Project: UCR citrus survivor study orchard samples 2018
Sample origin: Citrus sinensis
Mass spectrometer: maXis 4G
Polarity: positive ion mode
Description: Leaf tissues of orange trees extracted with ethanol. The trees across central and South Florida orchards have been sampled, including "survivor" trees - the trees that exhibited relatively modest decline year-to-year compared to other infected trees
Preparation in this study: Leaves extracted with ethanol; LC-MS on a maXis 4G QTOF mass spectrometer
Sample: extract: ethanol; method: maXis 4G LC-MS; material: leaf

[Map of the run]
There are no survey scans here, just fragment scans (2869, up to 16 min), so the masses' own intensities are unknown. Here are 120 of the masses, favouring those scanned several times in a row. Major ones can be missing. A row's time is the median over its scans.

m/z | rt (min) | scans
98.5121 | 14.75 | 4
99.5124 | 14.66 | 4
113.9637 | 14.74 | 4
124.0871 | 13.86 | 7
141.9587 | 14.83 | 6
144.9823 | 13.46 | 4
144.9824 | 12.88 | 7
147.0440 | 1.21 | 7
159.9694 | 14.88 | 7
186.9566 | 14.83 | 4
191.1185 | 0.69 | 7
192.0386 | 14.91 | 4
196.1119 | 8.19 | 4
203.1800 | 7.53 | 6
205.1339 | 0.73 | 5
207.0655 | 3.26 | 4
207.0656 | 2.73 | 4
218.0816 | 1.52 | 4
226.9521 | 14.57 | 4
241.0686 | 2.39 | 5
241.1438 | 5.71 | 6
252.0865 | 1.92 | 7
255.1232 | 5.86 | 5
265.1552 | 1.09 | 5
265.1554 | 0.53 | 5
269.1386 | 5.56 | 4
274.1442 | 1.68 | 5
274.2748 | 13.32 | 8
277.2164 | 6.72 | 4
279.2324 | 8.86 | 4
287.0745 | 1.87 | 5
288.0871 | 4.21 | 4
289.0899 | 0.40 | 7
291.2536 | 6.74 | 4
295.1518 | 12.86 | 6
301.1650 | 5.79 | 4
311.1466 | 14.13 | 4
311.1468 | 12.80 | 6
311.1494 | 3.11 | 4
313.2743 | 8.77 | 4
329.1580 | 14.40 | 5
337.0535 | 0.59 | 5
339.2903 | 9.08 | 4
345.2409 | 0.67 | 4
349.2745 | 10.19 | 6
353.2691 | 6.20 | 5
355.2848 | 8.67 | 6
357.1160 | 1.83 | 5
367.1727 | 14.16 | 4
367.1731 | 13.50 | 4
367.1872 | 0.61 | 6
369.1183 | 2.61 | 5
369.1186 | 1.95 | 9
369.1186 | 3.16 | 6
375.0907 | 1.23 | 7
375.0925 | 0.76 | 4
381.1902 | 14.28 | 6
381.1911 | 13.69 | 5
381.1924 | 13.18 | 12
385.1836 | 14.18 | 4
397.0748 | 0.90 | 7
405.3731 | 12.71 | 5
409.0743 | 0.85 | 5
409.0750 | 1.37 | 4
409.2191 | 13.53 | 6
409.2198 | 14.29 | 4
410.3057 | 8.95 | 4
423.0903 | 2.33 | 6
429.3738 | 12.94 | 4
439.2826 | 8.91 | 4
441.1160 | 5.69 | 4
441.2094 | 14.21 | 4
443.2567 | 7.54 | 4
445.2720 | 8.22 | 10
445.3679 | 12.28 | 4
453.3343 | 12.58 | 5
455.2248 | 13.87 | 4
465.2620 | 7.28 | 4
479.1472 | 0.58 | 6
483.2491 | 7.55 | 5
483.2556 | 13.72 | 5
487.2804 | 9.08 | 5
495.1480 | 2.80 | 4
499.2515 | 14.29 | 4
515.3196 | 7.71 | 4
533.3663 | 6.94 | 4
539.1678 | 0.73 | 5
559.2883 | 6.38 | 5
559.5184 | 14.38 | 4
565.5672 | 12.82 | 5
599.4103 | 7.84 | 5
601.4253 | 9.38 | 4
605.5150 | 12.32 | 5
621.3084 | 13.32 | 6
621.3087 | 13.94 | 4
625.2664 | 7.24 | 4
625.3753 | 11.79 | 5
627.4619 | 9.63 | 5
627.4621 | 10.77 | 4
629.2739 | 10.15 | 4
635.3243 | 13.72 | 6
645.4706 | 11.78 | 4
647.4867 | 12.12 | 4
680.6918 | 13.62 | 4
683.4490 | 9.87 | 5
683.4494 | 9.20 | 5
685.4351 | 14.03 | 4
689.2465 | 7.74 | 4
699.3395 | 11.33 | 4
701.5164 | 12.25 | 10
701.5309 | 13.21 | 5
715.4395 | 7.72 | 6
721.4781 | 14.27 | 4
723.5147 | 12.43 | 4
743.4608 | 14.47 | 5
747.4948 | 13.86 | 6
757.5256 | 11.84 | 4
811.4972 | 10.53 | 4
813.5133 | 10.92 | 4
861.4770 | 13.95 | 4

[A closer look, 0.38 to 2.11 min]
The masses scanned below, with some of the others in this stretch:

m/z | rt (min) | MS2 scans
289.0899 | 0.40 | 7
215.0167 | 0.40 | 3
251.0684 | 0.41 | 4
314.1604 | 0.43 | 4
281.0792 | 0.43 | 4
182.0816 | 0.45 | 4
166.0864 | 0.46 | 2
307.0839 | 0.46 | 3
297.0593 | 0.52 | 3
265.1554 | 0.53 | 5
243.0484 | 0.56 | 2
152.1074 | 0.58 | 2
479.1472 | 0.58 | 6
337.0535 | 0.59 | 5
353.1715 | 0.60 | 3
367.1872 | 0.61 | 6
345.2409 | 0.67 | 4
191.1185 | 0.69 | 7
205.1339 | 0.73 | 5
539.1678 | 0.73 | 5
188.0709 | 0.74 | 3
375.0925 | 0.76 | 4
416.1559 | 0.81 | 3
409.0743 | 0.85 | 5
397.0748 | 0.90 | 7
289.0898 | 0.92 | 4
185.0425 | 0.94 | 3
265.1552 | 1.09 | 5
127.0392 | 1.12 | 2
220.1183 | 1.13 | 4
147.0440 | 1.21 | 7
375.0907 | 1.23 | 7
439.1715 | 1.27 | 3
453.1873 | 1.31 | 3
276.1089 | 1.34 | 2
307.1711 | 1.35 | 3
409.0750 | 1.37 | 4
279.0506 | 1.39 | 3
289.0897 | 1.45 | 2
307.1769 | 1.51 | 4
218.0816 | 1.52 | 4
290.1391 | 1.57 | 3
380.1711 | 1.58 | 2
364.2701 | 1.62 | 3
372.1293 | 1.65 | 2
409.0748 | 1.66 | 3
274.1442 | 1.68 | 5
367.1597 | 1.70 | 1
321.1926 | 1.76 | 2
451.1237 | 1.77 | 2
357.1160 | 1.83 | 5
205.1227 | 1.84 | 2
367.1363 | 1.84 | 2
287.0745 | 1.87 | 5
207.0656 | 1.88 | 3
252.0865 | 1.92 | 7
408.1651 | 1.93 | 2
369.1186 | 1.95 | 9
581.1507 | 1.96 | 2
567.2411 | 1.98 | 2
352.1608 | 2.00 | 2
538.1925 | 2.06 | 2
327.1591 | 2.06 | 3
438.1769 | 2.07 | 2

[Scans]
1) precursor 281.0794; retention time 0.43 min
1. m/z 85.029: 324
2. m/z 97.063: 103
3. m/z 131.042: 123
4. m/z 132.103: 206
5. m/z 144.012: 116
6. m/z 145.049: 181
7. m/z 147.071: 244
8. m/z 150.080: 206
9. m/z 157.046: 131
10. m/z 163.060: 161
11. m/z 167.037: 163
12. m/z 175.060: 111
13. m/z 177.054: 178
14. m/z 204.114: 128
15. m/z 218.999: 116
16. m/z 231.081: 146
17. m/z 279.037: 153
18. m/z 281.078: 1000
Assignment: Ion formula probably C15H14NaO4+. This scan alone may not settle the call. Some main peaks are unassigned, so the spectrum may be mixed.

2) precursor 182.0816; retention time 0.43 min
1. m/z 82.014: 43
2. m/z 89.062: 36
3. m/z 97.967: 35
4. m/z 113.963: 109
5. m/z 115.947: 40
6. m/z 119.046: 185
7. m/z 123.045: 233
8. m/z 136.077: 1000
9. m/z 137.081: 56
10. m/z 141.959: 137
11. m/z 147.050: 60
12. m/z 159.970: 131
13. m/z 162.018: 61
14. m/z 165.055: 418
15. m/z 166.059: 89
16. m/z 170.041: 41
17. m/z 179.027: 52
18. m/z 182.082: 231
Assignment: Composition C9H12NO3+; not identified further. This scan alone may not settle the call.

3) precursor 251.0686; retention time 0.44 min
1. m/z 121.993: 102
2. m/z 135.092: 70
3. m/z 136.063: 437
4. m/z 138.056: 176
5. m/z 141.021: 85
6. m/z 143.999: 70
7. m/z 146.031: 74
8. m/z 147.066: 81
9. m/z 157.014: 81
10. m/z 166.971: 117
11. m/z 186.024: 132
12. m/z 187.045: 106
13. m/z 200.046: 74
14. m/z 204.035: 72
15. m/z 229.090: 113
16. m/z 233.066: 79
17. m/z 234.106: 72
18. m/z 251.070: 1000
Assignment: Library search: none. No formula scored well. Fragments with one fitting formula: 157.014 C6H5O5+, 138.056 C7H8NO2+, 135.092 C8H11N2+.

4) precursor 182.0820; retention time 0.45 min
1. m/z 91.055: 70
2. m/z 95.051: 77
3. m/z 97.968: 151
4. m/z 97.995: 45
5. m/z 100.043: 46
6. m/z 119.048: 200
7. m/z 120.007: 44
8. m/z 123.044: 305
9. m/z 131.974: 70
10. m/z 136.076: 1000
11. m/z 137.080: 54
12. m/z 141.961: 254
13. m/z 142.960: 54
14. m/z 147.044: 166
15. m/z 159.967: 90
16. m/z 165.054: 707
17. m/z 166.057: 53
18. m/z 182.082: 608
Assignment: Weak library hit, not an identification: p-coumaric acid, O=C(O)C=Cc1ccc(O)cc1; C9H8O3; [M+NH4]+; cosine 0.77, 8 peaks. Ranked ion formulas (unconfirmed): C9H12NO3+, score 0.81. The first would be C9H11NO3 as [M+H]+. Assuming C9H12NO3+: assigned product ions: 165.054 C9H9O3+, 147.044 C9H7O2+, 136.076 C8H10NO+, 123.044 C7H7O2+, 91.055 C7H7+. Precursor loses NH3 to 165.054, H2O + NH3 to 147.044, CH2O2 to 136.076.

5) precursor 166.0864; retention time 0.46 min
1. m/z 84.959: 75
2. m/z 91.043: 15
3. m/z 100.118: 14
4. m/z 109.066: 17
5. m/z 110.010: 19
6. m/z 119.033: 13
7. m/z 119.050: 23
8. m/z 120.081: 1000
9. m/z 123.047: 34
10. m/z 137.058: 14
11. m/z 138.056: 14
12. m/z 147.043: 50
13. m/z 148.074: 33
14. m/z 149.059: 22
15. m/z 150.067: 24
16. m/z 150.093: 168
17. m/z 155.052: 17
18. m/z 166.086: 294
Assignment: Ion C9H12NO2+, likely [M+H]+ of C9H11NO2; structure open. This scan alone may not settle the call.
Chance of each structure:
Cinnamic acid, O=C(O)C=Cc1ccccc1 as [M+NH4]+: 9%
Phenylalanine, NC(Cc1ccccc1)C(=O)O as [M+H]+: 6%
something else: 85%
Peak assignments:
120.081 C8H10N+
166.086 C9H12NO2+ precursor

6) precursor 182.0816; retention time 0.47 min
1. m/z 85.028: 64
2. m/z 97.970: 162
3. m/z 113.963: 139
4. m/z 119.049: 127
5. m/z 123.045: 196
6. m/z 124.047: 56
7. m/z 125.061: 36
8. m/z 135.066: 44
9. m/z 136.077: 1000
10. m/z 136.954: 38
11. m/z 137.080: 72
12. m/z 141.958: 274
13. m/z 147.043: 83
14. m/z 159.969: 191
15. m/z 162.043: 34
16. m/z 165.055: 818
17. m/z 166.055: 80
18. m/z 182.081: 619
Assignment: Composition C9H12NO3+; not identified further. This scan alone may not settle the call.

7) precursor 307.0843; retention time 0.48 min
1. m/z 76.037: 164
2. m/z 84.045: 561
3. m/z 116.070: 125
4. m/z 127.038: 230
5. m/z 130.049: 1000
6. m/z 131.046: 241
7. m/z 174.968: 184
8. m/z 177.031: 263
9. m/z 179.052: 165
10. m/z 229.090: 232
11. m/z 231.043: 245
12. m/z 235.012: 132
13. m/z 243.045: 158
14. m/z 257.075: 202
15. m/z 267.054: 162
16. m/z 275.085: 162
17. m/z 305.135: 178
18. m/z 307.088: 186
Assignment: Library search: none. No formula scored well. Fragments with one fitting formula: 116.070 C5H10NO2+, 84.045 C4H6NO+. Often a marker: 84.045 (glutamate or glutamine fragment); isomers are possible.

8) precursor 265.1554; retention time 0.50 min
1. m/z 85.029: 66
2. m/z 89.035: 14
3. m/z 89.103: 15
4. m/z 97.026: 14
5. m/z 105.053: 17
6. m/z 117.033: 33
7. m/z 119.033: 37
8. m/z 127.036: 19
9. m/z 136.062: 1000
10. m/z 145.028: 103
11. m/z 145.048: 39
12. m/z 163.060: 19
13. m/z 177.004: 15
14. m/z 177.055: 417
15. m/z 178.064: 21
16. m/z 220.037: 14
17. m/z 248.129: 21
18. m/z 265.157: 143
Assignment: Composition C14H21N2O3+; not identified further.

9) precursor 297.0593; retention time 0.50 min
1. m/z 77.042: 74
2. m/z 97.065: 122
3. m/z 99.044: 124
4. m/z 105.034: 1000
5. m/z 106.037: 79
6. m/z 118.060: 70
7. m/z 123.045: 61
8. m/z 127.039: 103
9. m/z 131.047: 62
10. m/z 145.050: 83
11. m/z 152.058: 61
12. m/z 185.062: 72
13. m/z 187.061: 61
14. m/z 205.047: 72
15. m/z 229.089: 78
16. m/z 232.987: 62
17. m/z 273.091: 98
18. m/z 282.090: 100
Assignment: Ion C17H13O3S+, likely [M+H]+ of C17H12O3S; structure open. This scan alone may not settle the call.
Peak assignments:
99.044 C5H7O2+
105.034 C7H5O+
123.045 C7H7O2+
127.039 C6H7O3+

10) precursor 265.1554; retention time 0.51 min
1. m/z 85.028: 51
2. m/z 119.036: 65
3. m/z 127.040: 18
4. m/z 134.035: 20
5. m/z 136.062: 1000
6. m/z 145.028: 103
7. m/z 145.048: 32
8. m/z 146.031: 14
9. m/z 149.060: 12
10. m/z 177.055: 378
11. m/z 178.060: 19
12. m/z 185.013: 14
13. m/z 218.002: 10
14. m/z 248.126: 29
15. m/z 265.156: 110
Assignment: Composition C14H21N2O3+; not identified further. Some main peaks are unassigned, so the spectrum may be mixed.

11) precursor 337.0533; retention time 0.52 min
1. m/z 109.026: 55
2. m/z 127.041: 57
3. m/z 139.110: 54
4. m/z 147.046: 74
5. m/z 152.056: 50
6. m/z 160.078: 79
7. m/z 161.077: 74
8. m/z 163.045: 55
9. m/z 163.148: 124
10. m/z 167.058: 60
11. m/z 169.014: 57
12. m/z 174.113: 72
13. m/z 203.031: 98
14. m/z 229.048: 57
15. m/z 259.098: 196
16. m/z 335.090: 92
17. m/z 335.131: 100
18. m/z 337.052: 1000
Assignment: Ion formula probably C13H14NaO9+. Another ion of the same compound would help confirm this.

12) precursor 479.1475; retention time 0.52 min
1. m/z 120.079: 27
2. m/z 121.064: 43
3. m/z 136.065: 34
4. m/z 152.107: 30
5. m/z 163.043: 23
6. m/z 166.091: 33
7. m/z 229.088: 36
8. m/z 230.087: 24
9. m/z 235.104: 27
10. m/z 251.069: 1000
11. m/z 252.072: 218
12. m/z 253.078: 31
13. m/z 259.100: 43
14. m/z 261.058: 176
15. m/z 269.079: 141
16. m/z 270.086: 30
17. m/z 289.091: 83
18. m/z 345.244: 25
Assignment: Composition C28H24NaO6+; not identified further. This scan alone may not settle the call.
Peak assignments:
121.064 C8H9O+
251.069 C14H12NaO3+
269.079 C14H14NaO4+

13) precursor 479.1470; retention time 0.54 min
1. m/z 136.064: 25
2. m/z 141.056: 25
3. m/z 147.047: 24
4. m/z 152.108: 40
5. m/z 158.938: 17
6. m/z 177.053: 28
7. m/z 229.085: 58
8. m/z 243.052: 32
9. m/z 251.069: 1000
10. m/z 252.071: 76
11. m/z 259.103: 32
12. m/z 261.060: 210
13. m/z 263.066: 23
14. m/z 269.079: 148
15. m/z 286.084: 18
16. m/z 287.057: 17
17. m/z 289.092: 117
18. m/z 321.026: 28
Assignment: Composition C28H24NaO6+; not identified further. This scan alone may not settle the call.
Peak assignments:
251.069 C14H12NaO3+
269.079 C14H14NaO4+

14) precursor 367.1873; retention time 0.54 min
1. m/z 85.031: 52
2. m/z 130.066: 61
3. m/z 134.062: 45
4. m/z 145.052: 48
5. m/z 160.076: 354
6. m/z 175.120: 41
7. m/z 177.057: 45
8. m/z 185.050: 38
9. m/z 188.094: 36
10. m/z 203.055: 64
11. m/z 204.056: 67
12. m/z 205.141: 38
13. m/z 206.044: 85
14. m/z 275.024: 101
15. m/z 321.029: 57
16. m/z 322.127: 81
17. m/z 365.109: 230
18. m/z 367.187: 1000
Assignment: Composition C18H27N2O6+; not identified further. This scan alone may not settle the call.

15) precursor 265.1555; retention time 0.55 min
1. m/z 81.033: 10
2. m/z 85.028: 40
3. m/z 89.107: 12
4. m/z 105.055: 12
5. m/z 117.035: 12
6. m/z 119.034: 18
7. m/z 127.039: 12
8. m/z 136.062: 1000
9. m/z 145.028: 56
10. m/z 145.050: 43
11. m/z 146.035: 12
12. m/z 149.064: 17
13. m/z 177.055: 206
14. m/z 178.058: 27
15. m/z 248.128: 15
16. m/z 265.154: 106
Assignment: Composition C14H21N2O3+; not identified further.

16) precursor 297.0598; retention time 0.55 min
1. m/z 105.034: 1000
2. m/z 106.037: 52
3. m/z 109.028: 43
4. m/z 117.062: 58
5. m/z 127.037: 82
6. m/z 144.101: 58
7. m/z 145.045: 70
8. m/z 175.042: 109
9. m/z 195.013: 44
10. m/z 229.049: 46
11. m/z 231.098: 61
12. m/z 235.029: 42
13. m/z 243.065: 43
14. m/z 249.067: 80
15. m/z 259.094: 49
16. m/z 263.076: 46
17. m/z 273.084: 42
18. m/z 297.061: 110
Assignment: Ion formula probably C17H13O3S+. This scan alone may not settle the call.
Peak assignments:
105.034 C7H5O+
109.028 C6H5O2+
297.061 C17H13O3S+ precursor

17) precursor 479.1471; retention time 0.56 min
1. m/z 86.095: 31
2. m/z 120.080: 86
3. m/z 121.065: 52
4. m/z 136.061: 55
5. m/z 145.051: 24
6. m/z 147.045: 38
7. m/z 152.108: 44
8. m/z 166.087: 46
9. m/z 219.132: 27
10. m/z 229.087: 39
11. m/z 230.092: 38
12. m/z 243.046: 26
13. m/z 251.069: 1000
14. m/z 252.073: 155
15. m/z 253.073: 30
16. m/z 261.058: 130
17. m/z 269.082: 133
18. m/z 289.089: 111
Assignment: Composition C28H24NaO6+; not identified further. This scan alone may not settle the call.
Peak assignments:
121.065 C8H9O+
251.069 C14H12NaO3+

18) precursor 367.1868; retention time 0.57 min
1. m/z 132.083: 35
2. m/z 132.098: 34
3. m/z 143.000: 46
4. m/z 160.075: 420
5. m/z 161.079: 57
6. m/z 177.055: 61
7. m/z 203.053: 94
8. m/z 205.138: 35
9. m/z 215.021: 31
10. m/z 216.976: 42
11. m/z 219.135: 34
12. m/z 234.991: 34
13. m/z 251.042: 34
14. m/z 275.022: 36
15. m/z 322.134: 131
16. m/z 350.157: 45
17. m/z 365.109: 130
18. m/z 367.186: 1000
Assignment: Ion formula probably C18H27N2O6+.

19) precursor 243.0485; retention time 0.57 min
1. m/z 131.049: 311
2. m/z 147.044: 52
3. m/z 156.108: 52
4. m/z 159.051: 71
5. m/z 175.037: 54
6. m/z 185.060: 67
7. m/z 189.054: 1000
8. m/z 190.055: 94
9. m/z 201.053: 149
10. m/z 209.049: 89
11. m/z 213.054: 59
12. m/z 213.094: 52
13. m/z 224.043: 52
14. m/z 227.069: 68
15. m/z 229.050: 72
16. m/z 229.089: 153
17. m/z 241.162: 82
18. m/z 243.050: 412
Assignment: Composition C8H12NaO7+; not identified further. May be an in-source fragment. Some main peaks are unassigned, so the spectrum may be mixed.

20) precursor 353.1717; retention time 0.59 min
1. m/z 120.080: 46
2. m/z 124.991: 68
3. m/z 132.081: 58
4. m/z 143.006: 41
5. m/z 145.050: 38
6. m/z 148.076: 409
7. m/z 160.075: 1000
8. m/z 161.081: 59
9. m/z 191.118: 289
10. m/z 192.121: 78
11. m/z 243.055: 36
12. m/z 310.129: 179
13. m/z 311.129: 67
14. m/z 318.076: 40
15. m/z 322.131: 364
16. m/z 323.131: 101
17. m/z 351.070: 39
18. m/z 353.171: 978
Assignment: [M+H]+ of C17H24N2O6; a weak lead is CNCCc1c[nH]c2ccc(OC3OC(CO)C(O)C(O)C3O)cc12 or something close to it. Likely class: Organooxygen compounds.
Peak assignments:
132.081 C9H10N+
148.076 C9H10NO+
160.075 C10H10NO+
191.118 C11H15N2O+
310.129 C15H20NO6+
353.171 C17H25N2O6+ precursor

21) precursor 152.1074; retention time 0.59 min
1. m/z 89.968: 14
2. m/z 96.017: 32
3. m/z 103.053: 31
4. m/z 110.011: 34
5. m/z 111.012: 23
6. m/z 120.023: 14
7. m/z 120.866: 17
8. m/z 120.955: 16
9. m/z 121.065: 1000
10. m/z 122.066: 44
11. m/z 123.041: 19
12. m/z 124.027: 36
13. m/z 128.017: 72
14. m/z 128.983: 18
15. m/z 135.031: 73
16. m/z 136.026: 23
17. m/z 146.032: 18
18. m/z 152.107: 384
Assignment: Composition C9H14NO+; not identified further. This scan alone may not settle the call.
Peak assignments:
121.065 C8H9O+
152.107 C9H14NO+ precursor

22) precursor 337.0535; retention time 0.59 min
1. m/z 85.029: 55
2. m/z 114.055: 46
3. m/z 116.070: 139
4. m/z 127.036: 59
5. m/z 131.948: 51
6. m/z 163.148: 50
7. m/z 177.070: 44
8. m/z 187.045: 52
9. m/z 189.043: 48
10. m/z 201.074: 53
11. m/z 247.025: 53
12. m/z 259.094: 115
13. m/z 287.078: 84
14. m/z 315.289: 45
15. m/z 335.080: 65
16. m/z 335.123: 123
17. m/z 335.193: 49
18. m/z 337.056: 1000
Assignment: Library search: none. No formula scored well. Fragments with one fitting formula: 116.070 C5H10NO2+, 114.055 C5H8NO2+, 85.029 C4H5O2+.

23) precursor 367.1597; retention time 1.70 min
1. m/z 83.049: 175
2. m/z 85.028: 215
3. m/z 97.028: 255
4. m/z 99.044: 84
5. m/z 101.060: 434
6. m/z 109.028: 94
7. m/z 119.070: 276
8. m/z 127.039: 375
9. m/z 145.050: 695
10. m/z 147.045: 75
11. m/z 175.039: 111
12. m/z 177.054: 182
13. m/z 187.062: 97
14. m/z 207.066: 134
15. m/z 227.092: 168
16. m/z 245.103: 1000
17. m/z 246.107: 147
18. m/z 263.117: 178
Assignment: Ion C15H27O10+, likely [M+H]+ of C15H26O10; structure open. Likely class: Saccharolipids.
Peak assignments:
83.049 C5H7O+
85.028 C4H5O2+
97.028 C5H5O2+
99.044 C5H7O2+
101.060 C5H9O2+
109.028 C6H5O2+
119.070 C5H11O3+
127.039 C6H7O3+
145.050 C6H9O4+
175.039 C10H7O3+
177.054 C10H9O3+
245.103 C11H17O6+

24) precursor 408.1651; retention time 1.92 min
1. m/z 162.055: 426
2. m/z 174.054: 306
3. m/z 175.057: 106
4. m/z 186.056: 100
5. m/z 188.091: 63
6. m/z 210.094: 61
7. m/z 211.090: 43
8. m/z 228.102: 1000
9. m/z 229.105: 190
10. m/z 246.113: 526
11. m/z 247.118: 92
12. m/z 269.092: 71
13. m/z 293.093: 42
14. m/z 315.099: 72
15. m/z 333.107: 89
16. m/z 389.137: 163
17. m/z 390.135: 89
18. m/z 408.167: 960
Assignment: Ion C20H26NO8+, likely [M+H]+ of C20H25NO8; structure open.
Peak assignments:
162.055 C9H8NO2+
174.054 C10H8NO2+
186.056 C11H8NO2+
188.091 C8H14NO4+
228.102 C14H14NO2+
246.113 C14H16NO3+
408.167 C20H26NO8+ precursor

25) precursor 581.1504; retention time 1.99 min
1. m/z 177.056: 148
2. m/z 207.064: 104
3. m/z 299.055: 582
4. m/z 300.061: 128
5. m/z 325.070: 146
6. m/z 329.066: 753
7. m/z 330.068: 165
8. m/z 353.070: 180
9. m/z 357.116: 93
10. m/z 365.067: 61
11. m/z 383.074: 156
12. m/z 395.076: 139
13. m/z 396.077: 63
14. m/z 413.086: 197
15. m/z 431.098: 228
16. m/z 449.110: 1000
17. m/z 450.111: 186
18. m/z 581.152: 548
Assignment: Composition C26H29O15+; not identified further. Likely class: Flavonoids.
Peak assignments:
207.064 C11H11O4+
299.055 C16H11O6+
325.070 C18H13O6+
329.066 C17H13O7+
413.086 C21H17O9+
431.098 C21H19O10+
449.110 C21H21O11+
581.152 C26H29O15+ precursor

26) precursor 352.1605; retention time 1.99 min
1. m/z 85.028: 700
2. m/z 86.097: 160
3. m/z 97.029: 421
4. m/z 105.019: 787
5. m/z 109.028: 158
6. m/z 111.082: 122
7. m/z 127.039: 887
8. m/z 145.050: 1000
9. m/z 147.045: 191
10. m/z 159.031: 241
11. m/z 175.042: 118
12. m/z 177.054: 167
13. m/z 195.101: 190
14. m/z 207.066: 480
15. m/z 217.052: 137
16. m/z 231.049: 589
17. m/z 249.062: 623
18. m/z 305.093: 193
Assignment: Composition C14H26NO9+; not identified further.
Peak assignments:
85.028 C4H5O2+
97.029 C5H5O2+
105.019 C3H5O4+
109.028 C6H5O2+
111.082 C7H11O+
127.039 C6H7O3+
145.050 C6H9O4+
147.045 C9H7O2+
159.031 C9H5NO2+•
177.054 C10H9O3+
195.101 C11H15O3+
207.066 C11H11O4+

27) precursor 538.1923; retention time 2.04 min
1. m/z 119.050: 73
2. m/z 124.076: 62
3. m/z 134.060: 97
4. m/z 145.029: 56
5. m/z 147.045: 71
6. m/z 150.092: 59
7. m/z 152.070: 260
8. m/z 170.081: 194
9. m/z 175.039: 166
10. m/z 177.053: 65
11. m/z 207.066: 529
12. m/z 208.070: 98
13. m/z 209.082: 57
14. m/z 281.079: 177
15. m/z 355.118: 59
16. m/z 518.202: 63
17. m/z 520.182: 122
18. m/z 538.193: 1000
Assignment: Ion C25H32NO12+, likely [M+H]+ of C25H31NO12; structure open.
Chance of each structure for C25H31NO12 [M+H]+:
COc1cc(C=CC(=O)OCC2OC(OCc3cnc(C)c(O)c3CO)C(O)C(O)C2O)cc(OC)c1O (in silico): 18%
something else: 82%
Peak assignments:
119.050 C8H7O+
124.076 C7H10NO+
134.060 C8H8NO+
145.029 C9H5O2+
150.092 C9H12NO+
152.070 C8H10NO2+
170.081 C8H12NO3+
175.039 C10H7O3+
207.066 C11H11O4+
209.082 C11H13O4+
355.118 C20H19O6+
520.182 C25H30NO11+
538.193 C25H32NO12+ precursor

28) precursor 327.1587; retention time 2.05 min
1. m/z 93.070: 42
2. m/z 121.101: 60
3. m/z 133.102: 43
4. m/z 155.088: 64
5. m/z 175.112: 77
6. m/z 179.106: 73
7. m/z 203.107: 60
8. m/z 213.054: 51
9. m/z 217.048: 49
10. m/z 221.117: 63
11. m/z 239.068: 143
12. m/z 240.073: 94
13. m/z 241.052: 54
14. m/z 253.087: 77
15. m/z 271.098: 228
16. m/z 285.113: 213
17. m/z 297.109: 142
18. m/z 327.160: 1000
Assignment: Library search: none. No formula scored well. Precursor loses C3H6 to 285.113. Fragments with one fitting formula: 93.070 C7H9+.

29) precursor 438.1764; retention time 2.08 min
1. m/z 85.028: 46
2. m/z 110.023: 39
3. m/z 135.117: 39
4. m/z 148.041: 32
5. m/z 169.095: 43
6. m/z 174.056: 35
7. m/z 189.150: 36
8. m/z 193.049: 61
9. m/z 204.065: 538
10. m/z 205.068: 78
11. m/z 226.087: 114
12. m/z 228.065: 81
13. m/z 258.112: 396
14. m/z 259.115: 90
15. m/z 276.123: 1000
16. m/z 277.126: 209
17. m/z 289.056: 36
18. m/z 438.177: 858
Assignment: Ion C21H28NO9+, likely [M+H]+ of C21H27NO9; structure open. Likely class: Quinolines and derivatives.
Peak assignments:
85.028 C4H5O2+
193.049 C10H9O4+
204.065 C11H10NO3+
226.087 C14H12NO2+
258.112 C15H16NO3+
276.123 C15H18NO4+
438.177 C21H28NO9+ precursor

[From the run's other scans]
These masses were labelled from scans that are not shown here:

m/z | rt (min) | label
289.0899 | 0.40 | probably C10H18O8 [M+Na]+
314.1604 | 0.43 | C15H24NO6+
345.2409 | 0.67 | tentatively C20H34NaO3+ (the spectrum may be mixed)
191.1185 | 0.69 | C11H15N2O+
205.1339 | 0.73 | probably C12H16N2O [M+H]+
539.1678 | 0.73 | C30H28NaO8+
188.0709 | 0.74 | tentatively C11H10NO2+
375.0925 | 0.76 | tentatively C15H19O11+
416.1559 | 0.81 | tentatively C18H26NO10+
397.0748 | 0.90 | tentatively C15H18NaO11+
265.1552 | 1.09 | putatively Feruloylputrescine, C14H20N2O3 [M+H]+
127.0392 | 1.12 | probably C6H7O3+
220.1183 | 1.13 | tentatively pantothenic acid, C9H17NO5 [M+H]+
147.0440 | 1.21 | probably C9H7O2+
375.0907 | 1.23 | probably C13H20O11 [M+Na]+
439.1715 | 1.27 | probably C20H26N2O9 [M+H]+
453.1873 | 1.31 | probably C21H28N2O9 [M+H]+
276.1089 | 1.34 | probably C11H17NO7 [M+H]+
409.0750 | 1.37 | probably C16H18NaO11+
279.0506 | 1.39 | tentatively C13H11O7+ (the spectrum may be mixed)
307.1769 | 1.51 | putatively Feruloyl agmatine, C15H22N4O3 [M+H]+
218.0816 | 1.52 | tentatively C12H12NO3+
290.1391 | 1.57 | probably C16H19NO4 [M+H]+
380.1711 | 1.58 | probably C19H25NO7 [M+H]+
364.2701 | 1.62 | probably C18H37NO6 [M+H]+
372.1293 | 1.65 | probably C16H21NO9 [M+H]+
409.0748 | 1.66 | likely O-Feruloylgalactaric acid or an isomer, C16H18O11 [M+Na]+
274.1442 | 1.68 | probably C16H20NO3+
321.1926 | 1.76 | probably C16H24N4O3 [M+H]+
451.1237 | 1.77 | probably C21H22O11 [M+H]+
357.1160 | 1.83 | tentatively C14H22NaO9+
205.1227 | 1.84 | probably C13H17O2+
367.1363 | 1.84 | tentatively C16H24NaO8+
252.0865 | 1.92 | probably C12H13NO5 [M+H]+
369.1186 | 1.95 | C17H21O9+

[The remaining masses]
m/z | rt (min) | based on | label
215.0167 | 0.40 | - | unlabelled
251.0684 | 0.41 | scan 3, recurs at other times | unlabelled (perhaps background, or a peak's tail)
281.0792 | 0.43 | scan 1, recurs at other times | tentatively C15H14NaO4+ (the spectrum may be mixed) (perhaps background, or a peak's tail)
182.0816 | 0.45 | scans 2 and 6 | probably C9H12NO3+
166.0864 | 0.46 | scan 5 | probably C9H11NO2 [M+H]+
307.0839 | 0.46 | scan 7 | unlabelled
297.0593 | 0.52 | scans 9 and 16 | probably C17H12O3S [M+H]+
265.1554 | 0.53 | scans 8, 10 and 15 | probably C14H21N2O3+
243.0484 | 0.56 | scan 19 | probably C8H12NaO7+ (the spectrum may be mixed)
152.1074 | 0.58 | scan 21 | probably C9H14NO+
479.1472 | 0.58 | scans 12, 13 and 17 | probably C28H24NaO6+
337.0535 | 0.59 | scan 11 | tentatively C13H14NaO9+
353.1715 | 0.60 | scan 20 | tentatively CNCCc1c[nH]c2ccc(OC3OC(CO)C(O)C(O)C3O)cc12 or an isomer, C17H24N2O6 [M+H]+
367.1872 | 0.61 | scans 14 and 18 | probably C18H27N2O6+
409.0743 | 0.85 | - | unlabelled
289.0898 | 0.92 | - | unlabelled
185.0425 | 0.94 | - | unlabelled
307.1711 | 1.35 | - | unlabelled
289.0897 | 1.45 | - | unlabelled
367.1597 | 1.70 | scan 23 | probably C15H26O10 [M+H]+
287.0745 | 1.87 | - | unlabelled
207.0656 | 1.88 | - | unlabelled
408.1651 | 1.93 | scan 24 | probably C20H25NO8 [M+H]+
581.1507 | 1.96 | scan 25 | C26H29O15+
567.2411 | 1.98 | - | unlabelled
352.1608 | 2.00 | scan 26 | C14H26NO9+
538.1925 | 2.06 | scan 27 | probably C25H31NO12 [M+H]+
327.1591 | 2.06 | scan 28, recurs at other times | unlabelled (perhaps background, or a peak's tail)
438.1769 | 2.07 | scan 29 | probably C21H27NO9 [M+H]+